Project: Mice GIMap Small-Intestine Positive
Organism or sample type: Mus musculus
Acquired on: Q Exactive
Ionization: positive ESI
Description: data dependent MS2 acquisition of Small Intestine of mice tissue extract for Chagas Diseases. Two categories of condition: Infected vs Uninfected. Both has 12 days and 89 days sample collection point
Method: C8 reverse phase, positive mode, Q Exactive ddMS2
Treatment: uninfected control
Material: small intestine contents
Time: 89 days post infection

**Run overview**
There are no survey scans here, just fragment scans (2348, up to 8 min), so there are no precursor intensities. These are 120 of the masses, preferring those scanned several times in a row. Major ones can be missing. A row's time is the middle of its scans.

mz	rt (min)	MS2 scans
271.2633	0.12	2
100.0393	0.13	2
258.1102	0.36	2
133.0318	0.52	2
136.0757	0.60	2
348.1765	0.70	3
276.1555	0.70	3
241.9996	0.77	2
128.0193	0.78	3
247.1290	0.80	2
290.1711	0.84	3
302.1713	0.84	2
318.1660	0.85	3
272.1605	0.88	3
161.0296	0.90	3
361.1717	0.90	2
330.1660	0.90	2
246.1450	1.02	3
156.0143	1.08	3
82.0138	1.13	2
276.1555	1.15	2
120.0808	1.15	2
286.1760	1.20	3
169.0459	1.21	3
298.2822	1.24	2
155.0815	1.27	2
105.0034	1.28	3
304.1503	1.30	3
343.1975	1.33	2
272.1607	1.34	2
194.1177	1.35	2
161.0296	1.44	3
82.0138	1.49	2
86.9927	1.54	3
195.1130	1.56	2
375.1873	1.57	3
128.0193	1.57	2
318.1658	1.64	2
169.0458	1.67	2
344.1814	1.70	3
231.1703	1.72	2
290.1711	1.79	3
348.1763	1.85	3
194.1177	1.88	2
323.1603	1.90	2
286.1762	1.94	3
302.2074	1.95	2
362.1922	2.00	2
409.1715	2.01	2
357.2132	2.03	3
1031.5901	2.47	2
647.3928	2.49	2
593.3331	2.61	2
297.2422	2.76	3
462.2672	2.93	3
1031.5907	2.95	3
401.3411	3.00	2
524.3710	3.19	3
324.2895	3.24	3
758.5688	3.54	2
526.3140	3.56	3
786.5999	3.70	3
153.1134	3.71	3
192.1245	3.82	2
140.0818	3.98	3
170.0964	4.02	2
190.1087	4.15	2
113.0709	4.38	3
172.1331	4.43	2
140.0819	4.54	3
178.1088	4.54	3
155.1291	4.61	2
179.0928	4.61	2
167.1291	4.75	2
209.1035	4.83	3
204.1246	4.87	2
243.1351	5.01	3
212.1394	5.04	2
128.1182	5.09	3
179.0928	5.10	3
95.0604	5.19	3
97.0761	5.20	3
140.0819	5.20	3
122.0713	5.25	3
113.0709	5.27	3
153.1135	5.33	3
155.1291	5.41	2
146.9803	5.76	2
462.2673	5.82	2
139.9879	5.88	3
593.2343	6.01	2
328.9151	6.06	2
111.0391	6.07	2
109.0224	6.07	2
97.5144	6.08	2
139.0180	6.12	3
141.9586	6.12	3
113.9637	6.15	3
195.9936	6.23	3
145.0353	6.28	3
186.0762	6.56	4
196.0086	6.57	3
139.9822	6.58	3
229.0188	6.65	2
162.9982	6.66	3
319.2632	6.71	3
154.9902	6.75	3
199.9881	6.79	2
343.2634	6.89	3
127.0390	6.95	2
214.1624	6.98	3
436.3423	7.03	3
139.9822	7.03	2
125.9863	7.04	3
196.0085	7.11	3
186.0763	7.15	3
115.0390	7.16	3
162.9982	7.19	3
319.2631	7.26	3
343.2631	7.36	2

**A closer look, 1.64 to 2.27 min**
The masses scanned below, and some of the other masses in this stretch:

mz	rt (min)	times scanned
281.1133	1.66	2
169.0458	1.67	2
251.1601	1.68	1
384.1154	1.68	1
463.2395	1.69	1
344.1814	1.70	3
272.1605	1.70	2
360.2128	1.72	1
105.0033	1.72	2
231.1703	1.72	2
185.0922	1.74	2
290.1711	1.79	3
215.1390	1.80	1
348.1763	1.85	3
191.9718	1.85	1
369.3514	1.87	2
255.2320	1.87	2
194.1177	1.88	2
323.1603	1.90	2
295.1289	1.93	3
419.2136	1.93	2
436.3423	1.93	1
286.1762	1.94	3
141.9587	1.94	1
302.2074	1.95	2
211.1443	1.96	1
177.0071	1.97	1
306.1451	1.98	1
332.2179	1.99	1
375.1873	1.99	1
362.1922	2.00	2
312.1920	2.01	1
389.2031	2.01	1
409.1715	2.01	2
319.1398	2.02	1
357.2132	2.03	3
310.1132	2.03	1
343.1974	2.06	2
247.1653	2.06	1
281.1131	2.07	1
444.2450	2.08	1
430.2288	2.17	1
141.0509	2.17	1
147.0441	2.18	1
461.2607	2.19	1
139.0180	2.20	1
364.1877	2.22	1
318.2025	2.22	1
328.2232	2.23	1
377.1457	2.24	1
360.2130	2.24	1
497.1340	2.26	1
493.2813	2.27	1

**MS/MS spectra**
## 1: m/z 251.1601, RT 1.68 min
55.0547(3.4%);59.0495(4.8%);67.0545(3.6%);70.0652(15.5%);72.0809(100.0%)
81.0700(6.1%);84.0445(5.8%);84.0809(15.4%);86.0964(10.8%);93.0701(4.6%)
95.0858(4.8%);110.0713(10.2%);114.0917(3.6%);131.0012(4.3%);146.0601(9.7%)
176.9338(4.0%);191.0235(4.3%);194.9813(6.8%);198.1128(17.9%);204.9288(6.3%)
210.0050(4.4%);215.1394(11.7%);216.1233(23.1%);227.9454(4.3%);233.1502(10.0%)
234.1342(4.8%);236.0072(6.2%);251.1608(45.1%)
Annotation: Fragments: 216.1233 C10H18NO4+, 72.0809 C4H10N+. Best ion formula, uncertain: C10H23N2O5+. (p = 0.89)

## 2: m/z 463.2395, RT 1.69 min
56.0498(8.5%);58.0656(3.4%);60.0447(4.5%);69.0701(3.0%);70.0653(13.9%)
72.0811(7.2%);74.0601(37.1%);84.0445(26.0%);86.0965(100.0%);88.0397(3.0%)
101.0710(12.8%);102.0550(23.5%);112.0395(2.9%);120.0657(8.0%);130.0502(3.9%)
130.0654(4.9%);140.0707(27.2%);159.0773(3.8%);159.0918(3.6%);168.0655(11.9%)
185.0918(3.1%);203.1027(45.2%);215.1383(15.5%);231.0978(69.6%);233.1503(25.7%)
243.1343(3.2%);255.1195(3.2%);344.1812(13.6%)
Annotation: Peaks explained: 231.0978 C9H15N2O5+, 203.1027 C8H15N2O4+, 140.0707 C7H10NO2+, 86.0965 C5H12N+, 84.0445 C4H6NO+, 74.0601 C3H8NO+. C19H35N4O9+; most likely C19H34N4O9 as [M+H]+. No structure assigned. (p = 0.94). Class: Polypeptides.
Chance of each structure for C19H34N4O9 [M+H]+: CC(C)CC(NC(=O)C(CCC(=O)O)NC(=O)C(N)C(C)O)C(=O)NC(C(=O)O)C(C)O (in silico), p=0.08 | CCC(C)C(NC(=O)C(CCC(=O)O)NC(=O)C(N)C(C)O)C(=O)NC(C(=O)O)C(C)O (in silico), p=0.04 | none of these, p=0.88

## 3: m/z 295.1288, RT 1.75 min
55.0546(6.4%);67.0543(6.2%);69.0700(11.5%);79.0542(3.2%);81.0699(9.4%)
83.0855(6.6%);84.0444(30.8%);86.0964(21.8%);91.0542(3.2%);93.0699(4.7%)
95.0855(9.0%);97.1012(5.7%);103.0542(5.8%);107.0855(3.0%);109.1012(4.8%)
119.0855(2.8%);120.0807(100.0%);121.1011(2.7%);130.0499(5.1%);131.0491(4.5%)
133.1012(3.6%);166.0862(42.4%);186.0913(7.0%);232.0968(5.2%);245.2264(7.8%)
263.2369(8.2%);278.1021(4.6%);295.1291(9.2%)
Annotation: Fragments: 166.0862 C9H12NO2+, 120.0807 C8H10N+. C14H18N2O5, [M+H]+: Glutamylphenylalanine or an isomer (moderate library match). NC(CCC(=O)NC(Cc1ccccc1)C(=O)O)C(=O)O. Class: Organic acids and derivatives / Carboxylic acids and derivatives.

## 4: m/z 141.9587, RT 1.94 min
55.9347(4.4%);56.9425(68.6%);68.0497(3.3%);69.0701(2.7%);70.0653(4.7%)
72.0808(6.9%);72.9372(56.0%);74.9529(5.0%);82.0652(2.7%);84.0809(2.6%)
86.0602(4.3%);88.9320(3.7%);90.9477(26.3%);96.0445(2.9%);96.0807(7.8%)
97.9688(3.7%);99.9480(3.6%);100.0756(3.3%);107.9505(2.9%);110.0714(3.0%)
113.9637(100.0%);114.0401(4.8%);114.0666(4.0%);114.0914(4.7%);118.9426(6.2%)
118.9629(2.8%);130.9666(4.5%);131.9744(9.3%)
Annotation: Reads as inorganic or metal-containing ion. (p = 0.80)

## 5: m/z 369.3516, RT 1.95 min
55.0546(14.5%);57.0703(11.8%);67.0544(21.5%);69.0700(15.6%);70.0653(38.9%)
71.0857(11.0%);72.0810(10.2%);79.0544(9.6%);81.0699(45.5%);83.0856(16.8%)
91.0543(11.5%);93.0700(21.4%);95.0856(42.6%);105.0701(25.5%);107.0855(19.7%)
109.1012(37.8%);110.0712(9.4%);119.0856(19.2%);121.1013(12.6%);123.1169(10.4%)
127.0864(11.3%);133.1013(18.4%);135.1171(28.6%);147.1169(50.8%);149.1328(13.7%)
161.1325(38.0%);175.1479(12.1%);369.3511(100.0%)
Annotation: Low-mass fragments fit 161.1325 C12H17+, 147.1169 C11H15+, 95.0856 C7H11+, 81.0699 C6H9+, 70.0653 C4H8N+. Commonly read as 70.0653 (proline immonium), though other structures fit. No confident formula. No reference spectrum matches.

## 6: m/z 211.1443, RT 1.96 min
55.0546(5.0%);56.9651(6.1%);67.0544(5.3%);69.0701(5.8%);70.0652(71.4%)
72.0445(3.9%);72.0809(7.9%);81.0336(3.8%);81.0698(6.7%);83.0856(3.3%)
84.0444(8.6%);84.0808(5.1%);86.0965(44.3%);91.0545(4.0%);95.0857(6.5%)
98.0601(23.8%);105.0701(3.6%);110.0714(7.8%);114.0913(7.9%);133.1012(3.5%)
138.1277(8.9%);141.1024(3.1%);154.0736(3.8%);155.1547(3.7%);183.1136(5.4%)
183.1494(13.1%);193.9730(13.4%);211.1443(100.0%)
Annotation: Precursor loses CO to 183.1494. Fragments: 98.0601 C5H8NO+, 86.0965 C5H12N+, 70.0652 C4H8N+. Likely Cyclo(proline-leucine), CC(C)CC1NC(=O)C2CCCN2C1=O or a close isomer (C11H18N2O2, [M+H]+). (p = 0.87). Class: Carboxylic acids and derivatives.
Chance of each structure for C11H18N2O2 [M+H]+: Cyclo(proline-leucine), CC(C)CC1NC(=O)C2CCCN2C1=O, p=0.36 | none of these, p=0.64

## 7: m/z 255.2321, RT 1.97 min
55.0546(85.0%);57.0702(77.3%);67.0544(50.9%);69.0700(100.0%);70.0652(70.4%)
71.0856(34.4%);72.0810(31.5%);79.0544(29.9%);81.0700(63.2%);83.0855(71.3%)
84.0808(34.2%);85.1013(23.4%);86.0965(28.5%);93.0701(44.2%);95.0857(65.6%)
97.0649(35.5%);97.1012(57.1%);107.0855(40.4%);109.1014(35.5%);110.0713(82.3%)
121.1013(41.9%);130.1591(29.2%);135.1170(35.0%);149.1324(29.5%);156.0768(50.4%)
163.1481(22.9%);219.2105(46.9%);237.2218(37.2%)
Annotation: Precursor loses H2O to 237.2218, 2 H2O to 219.2105. Low-mass fragments fit 95.0857 C7H11+, 83.0855 C6H11+, 69.0700 C5H9+, 57.0702 C4H9+, 55.0546 C4H7+. No confident formula. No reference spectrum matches.

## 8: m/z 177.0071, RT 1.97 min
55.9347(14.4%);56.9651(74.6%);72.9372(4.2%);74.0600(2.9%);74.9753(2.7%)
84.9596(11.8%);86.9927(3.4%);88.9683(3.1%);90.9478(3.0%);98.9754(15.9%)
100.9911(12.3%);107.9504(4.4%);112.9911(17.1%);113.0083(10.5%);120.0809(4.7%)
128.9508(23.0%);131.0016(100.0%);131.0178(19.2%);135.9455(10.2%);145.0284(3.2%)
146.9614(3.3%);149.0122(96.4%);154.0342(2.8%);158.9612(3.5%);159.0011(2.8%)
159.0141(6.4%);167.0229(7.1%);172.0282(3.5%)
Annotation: Reads as inorganic or metal-containing ion. (p = 0.80)

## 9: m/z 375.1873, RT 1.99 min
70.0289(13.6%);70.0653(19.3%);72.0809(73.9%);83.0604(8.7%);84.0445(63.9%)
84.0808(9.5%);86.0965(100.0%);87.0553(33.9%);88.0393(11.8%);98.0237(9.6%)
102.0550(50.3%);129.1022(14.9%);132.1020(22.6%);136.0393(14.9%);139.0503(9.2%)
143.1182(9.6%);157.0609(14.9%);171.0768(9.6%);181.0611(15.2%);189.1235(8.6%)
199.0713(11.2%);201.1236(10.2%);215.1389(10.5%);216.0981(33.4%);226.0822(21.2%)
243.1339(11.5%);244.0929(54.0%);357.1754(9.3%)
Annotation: Fragment formulas: 244.0929 C9H14N3O5+, 102.0550 C4H8NO2+, 87.0553 C3H7N2O+, 86.0965 C5H12N+, 84.0445 C4H6NO+, 72.0809 C4H10N+. [M+H]+ of C15H26N4O7; a weak lead is Asn-Glu-Ile, CCC(C)C(NC(=O)C(CCC(=O)O)NC(=O)C(N)CC(N)=O)C(=O)O or something close to it. (p = 0.52). Class: Polypeptides.
Chance of each structure for C15H26N4O7 [M+H]+: Asn-Glu-Ile, CCC(C)C(NC(=O)C(CCC(=O)O)NC(=O)C(N)CC(N)=O)C(=O)O, p=0.34 | Asn-Glu-Leu, CC(C)CC(NC(=O)C(CCC(=O)O)NC(=O)C(N)CC(N)=O)C(=O)O, p=0.03 | none of these, p=0.63

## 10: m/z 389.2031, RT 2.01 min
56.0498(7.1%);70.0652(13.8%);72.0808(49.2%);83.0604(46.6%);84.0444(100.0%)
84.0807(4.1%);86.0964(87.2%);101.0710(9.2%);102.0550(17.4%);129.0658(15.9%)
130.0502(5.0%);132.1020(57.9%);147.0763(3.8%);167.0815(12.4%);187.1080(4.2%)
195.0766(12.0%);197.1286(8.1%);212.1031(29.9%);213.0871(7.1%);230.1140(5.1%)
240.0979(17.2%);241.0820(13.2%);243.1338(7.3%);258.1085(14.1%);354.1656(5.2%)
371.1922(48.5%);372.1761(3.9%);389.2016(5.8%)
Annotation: Precursor loses H2O to 371.1922. [M+H]+ of C16H28N4O7; a weak lead is Gln-Glu-Leu, CC(C)CC(NC(=O)C(CCC(=O)O)NC(=O)C(N)CCC(N)=O)C(=O)O or something close to it. (p = 0.50). Class: Carboxylic acids and derivatives.
Chance of each structure for C16H28N4O7 [M+H]+: Gln-Glu-Leu, CC(C)CC(NC(=O)C(CCC(=O)O)NC(=O)C(N)CCC(N)=O)C(=O)O, p=0.34 | Gln-Glu-Ile, CCC(C)C(NC(=O)C(CCC(=O)O)NC(=O)C(N)CCC(N)=O)C(=O)O, p=0.09 | Glu-Gln-Leu, CC(C)CC(NC(=O)C(CCC(N)=O)NC(=O)C(N)CCC(=O)O)C(=O)O, p=0.08 | none of these, p=0.49

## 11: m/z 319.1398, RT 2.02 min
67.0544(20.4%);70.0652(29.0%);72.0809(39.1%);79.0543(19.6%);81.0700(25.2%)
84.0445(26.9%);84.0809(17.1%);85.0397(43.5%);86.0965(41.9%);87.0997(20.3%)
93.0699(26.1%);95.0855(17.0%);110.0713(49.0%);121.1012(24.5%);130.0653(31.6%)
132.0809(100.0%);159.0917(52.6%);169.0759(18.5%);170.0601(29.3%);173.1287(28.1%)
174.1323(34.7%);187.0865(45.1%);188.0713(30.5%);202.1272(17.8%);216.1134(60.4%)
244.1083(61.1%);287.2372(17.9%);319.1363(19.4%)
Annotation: Precursor loses C2H5NO2 to 244.1083. Assigned product ions: 244.1083 C13H14N3O2+, 132.0809 C9H10N+. [M+H]+ of C15H18N4O4; a weak lead is NCC(=O)NC(Cc1c[nH]c2ccccc12)C(=O)NCC(=O)O or something close to it. (p = 0.69)

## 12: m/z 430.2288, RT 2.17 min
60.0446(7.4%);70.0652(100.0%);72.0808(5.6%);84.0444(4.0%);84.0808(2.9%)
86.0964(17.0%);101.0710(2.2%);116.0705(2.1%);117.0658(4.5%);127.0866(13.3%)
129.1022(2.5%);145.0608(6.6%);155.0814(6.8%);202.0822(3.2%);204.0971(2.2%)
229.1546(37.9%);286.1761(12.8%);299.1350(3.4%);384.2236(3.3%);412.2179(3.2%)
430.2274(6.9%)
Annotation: Assigned product ions: 229.1546 C11H21N2O3+, 70.0652 C4H8N+. C18H32N5O7+; most likely C18H31N5O7 as [M+H]+. No structure assigned. (p = 0.79)

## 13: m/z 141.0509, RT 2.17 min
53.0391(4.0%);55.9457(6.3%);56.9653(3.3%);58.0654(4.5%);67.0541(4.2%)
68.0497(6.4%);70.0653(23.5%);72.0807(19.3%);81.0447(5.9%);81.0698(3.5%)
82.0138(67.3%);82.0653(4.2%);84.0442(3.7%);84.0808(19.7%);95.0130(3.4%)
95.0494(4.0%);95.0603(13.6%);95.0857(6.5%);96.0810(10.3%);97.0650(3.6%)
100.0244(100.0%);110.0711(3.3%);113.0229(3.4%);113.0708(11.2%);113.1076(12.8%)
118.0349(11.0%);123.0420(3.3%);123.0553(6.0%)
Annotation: No confident formula. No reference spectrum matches.

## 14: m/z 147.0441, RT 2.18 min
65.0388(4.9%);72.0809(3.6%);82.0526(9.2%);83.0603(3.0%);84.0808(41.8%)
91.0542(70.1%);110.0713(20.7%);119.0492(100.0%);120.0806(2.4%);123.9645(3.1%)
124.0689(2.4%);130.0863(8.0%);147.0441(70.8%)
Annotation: Precursor loses CO to 119.0492. Low-mass fragments fit 91.0542 C7H7+, 84.0808 C5H10N+. Commonly read as 91.0542 (benzyl or tropylium), 84.0808 (lysine or pipecolate immonium), though other structures fit. No confident formula. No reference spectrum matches.

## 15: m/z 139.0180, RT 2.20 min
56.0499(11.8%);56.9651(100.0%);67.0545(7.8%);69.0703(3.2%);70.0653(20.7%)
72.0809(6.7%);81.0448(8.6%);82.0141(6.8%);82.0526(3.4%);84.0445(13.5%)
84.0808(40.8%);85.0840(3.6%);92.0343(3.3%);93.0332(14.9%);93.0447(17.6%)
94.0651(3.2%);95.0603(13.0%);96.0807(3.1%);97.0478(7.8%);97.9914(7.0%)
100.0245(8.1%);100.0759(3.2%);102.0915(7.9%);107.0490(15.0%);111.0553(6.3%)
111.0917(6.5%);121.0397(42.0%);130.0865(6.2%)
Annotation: Reads as inorganic or metal-containing ion. A better scan would help confirm this. (p = 0.78)

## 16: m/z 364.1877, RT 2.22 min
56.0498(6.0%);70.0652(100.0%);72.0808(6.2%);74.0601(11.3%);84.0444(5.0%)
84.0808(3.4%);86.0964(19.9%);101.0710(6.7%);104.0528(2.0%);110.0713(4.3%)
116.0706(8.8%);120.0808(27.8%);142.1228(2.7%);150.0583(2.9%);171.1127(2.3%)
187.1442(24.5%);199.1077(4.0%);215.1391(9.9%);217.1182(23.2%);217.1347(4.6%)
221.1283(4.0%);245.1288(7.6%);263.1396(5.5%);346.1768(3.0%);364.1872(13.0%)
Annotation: Assigned ions: 217.1182 C9H17N2O4+, 187.1442 C9H19N2O2+, 120.0808 C8H10N+, 86.0964 C5H12N+, 74.0601 C3H8NO+, 70.0652 C4H8N+. C18H26N3O5+; most likely C18H25N3O5 as [M+H]+. No structure assigned. (p = 0.75)

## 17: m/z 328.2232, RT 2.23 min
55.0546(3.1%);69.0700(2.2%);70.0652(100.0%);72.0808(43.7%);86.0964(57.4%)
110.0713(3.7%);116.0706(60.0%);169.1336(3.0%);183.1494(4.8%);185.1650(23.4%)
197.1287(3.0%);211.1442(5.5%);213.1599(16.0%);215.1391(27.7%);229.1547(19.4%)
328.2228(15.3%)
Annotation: Assigned product ions: 116.0706 C5H10NO2+, 86.0964 C5H12N+, 72.0808 C4H10N+, 70.0652 C4H8N+. C16H30N3O4+; most likely C16H29N3O4 as [M+H]+. No structure assigned. (p = 0.99). Class: Carboxylic acids and derivatives.
Chance of each structure for C16H29N3O4 [M+H]+: Ile-Val-Pro, CCC(C)C(N)C(=O)NC(C(=O)N1CCCC1C(=O)O)C(C)C, p=0.14 | Leu-Val-Pro, CC(C)CC(N)C(=O)NC(C(=O)N1CCCC1C(=O)O)C(C)C, p=0.06 | Val-Ile-Pro, CCC(C)C(NC(=O)C(N)C(C)C)C(=O)N1CCCC1C(=O)O, p=0.06 | none of these, p=0.74

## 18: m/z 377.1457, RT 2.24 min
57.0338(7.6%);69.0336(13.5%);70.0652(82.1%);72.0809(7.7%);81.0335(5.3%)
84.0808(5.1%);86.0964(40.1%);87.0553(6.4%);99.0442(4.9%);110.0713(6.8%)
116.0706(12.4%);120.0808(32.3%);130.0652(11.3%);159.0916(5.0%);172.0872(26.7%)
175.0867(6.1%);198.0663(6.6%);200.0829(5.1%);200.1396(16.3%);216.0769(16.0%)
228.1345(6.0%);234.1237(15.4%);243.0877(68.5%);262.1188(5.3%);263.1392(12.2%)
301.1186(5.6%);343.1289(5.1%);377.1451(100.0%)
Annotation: Fragments: 243.0877 C12H11N4O2+, 70.0652 C4H8N+. [M+H]+ of C17H20N4O6, probably Riboflavin, Cc1cc2nc3c(=O)[nH]c(=O)nc-3n(CC(O)C(O)C(O)CO)c2cc1C. (p = 0.85). Class: Pteridines and derivatives.
Chance of each structure for C17H20N4O6 [M+H]+: Riboflavin, Cc1cc2nc3c(=O)[nH]c(=O)nc-3n(CC(O)C(O)C(O)CO)c2cc1C, p=0.85 | none of these, p=0.15

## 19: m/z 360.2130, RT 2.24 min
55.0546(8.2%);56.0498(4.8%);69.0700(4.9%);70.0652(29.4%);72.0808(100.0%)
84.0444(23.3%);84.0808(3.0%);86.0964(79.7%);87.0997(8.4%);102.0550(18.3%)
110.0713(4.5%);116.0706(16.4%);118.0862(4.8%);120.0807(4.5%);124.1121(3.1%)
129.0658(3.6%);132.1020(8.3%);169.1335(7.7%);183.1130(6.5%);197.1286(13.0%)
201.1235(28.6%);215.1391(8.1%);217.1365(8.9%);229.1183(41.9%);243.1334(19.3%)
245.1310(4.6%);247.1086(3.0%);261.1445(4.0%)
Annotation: Assigned product ions: 86.0964 C5H12N+, 72.0808 C4H10N+. C16H30N3O6+; most likely C16H29N3O6 as [M+H]+. No structure assigned. (p = 0.98).
Chance of each structure for C16H29N3O6 [M+H]+: Val-Glu-Ile, CCC(C)C(NC(=O)C(CCC(=O)O)NC(=O)C(N)C(C)C)C(=O)O, p=0.07 | Glu-Val-Ile, CCC(C)C(NC(=O)C(NC(=O)C(N)CCC(=O)O)C(C)C)C(=O)O, p=0.03 | none of these, p=0.90

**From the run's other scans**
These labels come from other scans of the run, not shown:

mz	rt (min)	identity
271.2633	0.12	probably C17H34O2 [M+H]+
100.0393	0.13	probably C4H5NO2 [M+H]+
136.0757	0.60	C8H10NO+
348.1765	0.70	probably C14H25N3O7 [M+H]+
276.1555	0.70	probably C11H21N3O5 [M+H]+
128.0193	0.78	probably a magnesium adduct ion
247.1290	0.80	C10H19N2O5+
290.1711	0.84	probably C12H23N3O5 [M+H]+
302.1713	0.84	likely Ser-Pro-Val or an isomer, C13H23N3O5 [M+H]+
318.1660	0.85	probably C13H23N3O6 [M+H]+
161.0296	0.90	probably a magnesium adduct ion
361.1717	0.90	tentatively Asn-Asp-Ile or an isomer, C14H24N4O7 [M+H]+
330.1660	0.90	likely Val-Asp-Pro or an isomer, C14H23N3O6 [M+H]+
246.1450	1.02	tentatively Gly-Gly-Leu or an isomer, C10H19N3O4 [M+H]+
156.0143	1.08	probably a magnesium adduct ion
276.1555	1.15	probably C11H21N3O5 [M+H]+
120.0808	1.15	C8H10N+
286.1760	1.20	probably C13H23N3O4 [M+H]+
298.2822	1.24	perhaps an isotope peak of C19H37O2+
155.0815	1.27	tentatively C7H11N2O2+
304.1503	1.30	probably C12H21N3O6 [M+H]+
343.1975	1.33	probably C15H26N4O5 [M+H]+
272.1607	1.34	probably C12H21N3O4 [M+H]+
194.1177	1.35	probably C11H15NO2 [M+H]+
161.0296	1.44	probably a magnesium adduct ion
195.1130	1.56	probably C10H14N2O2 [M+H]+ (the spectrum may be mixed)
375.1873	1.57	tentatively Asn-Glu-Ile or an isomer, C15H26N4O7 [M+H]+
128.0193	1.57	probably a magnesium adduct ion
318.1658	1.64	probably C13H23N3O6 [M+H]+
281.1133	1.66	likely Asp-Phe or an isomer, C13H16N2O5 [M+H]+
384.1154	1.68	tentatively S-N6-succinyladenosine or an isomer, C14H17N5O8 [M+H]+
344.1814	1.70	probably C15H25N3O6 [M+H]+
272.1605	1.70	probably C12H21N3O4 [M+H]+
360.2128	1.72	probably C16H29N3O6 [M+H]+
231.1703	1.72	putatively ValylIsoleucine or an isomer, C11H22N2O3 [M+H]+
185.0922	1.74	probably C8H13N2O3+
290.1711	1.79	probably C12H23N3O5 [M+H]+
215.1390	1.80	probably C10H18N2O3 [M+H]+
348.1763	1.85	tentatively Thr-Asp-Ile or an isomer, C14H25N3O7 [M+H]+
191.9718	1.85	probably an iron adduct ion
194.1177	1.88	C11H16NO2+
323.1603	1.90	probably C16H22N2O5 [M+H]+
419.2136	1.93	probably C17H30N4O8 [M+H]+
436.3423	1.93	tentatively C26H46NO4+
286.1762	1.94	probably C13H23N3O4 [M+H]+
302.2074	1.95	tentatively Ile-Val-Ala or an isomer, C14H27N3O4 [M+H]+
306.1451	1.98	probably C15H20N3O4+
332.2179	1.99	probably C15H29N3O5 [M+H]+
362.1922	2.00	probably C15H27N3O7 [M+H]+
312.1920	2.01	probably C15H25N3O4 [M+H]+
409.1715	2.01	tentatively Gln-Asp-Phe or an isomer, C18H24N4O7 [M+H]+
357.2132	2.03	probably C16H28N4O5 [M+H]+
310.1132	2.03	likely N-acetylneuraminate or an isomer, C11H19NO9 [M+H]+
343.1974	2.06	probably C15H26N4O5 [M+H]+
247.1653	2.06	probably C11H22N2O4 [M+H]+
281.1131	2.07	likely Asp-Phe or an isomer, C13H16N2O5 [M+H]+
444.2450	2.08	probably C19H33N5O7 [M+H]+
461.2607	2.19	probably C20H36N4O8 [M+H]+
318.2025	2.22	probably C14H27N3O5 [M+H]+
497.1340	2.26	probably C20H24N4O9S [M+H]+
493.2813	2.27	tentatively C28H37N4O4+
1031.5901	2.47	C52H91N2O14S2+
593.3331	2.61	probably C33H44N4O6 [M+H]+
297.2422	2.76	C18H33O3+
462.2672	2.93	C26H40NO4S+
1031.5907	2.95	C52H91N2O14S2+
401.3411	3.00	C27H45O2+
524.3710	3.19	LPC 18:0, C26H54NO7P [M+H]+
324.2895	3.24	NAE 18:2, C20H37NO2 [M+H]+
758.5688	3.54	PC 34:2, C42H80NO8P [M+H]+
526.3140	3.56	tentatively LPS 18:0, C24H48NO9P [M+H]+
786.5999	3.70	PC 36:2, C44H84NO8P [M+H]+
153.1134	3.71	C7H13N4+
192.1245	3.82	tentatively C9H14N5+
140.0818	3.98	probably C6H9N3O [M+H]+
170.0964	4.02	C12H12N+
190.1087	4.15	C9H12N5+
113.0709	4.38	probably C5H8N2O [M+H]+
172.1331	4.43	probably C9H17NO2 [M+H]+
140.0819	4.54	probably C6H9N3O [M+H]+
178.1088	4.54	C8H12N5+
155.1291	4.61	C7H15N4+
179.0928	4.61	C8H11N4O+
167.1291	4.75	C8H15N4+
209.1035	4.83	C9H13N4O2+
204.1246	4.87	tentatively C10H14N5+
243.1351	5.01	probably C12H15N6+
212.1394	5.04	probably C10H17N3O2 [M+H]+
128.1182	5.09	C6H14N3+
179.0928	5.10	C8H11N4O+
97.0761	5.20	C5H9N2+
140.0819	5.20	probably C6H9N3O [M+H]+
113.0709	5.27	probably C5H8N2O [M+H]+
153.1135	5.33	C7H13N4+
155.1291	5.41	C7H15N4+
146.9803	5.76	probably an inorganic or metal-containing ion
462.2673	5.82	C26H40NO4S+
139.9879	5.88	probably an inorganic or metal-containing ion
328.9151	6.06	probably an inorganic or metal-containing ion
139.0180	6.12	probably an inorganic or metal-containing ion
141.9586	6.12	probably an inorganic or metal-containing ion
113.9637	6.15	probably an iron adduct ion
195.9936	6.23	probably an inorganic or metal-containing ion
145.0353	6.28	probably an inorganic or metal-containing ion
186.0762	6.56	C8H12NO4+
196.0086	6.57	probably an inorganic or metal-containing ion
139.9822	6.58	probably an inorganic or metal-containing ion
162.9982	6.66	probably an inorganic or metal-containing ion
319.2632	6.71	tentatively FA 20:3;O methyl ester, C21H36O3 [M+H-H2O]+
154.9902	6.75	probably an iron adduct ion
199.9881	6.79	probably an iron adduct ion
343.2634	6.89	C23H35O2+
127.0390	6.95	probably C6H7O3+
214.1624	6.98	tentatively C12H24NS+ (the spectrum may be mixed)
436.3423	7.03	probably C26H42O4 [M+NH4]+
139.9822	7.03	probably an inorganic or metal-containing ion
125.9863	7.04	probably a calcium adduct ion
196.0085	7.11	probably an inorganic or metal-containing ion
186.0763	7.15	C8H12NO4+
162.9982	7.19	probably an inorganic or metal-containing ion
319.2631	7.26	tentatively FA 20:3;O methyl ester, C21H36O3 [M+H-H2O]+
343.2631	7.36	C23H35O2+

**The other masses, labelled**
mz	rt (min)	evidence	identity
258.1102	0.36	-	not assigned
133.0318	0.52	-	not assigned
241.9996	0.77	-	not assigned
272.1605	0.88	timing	probably [M+H-H2O]+ of the molecule that gives 290.1711 (C12H23N3O5)
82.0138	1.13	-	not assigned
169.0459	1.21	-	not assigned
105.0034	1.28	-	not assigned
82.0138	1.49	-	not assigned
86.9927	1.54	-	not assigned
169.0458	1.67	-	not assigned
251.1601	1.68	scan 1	tentatively C10H23N2O5+
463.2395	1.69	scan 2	probably C19H34N4O9 [M+H]+
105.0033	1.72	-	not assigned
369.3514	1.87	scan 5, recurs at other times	not assigned (perhaps background, or a peak's tail)
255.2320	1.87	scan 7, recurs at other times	not assigned (perhaps background, or a peak's tail)
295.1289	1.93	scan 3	tentatively Glutamylphenylalanine or an isomer, C14H18N2O5 [M+H]+
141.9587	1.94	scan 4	probably an inorganic or metal-containing ion
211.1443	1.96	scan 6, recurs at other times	likely Cyclo(proline-leucine) or an isomer, C11H18N2O2 [M+H]+ (perhaps background, or a peak's tail)
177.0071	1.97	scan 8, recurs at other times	probably an inorganic or metal-containing ion (perhaps background, or a peak's tail)
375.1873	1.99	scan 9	tentatively Asn-Glu-Ile or an isomer, C15H26N4O7 [M+H]+
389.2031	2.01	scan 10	tentatively Gln-Glu-Leu or an isomer, C16H28N4O7 [M+H]+
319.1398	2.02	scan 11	tentatively NCC(=O)NC(Cc1c[nH]c2ccccc12)C(=O)NCC(=O)O or an isomer, C15H18N4O4 [M+H]+
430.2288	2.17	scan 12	probably C18H31N5O7 [M+H]+
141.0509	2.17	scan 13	not assigned
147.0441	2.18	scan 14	not assigned
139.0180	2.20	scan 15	probably an inorganic or metal-containing ion
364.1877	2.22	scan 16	probably C18H25N3O5 [M+H]+
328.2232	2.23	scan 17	probably C16H29N3O4 [M+H]+
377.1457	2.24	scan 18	likely Riboflavin, C17H20N4O6 [M+H]+
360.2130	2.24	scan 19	probably C16H29N3O6 [M+H]+
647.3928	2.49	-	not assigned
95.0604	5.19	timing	probably [M+H-H2O]+ of the molecule that gives 113.0709 (C5H8N2O)
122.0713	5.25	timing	probably [M+H-H2O]+ of the molecule that gives 140.0819 (C6H9N3O)
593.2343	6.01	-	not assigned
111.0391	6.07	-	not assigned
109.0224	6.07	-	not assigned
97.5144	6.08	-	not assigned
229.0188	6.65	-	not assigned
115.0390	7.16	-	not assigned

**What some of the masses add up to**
- At 0.84 min, 2 masses probably come from one molecule, C12H23N3O5: 290.1711 [M+H]+ and 272.1605 [M+H-H2O]+.
- At 5.20 min, 2 masses probably come from one molecule, C6H9N3O: 140.0819 [M+H]+ and 122.0713 [M+H-H2O]+.
- At 5.27 min, 2 masses probably come from one molecule, C5H8N2O: 113.0709 [M+H]+ and 95.0604 [M+H-H2O]+.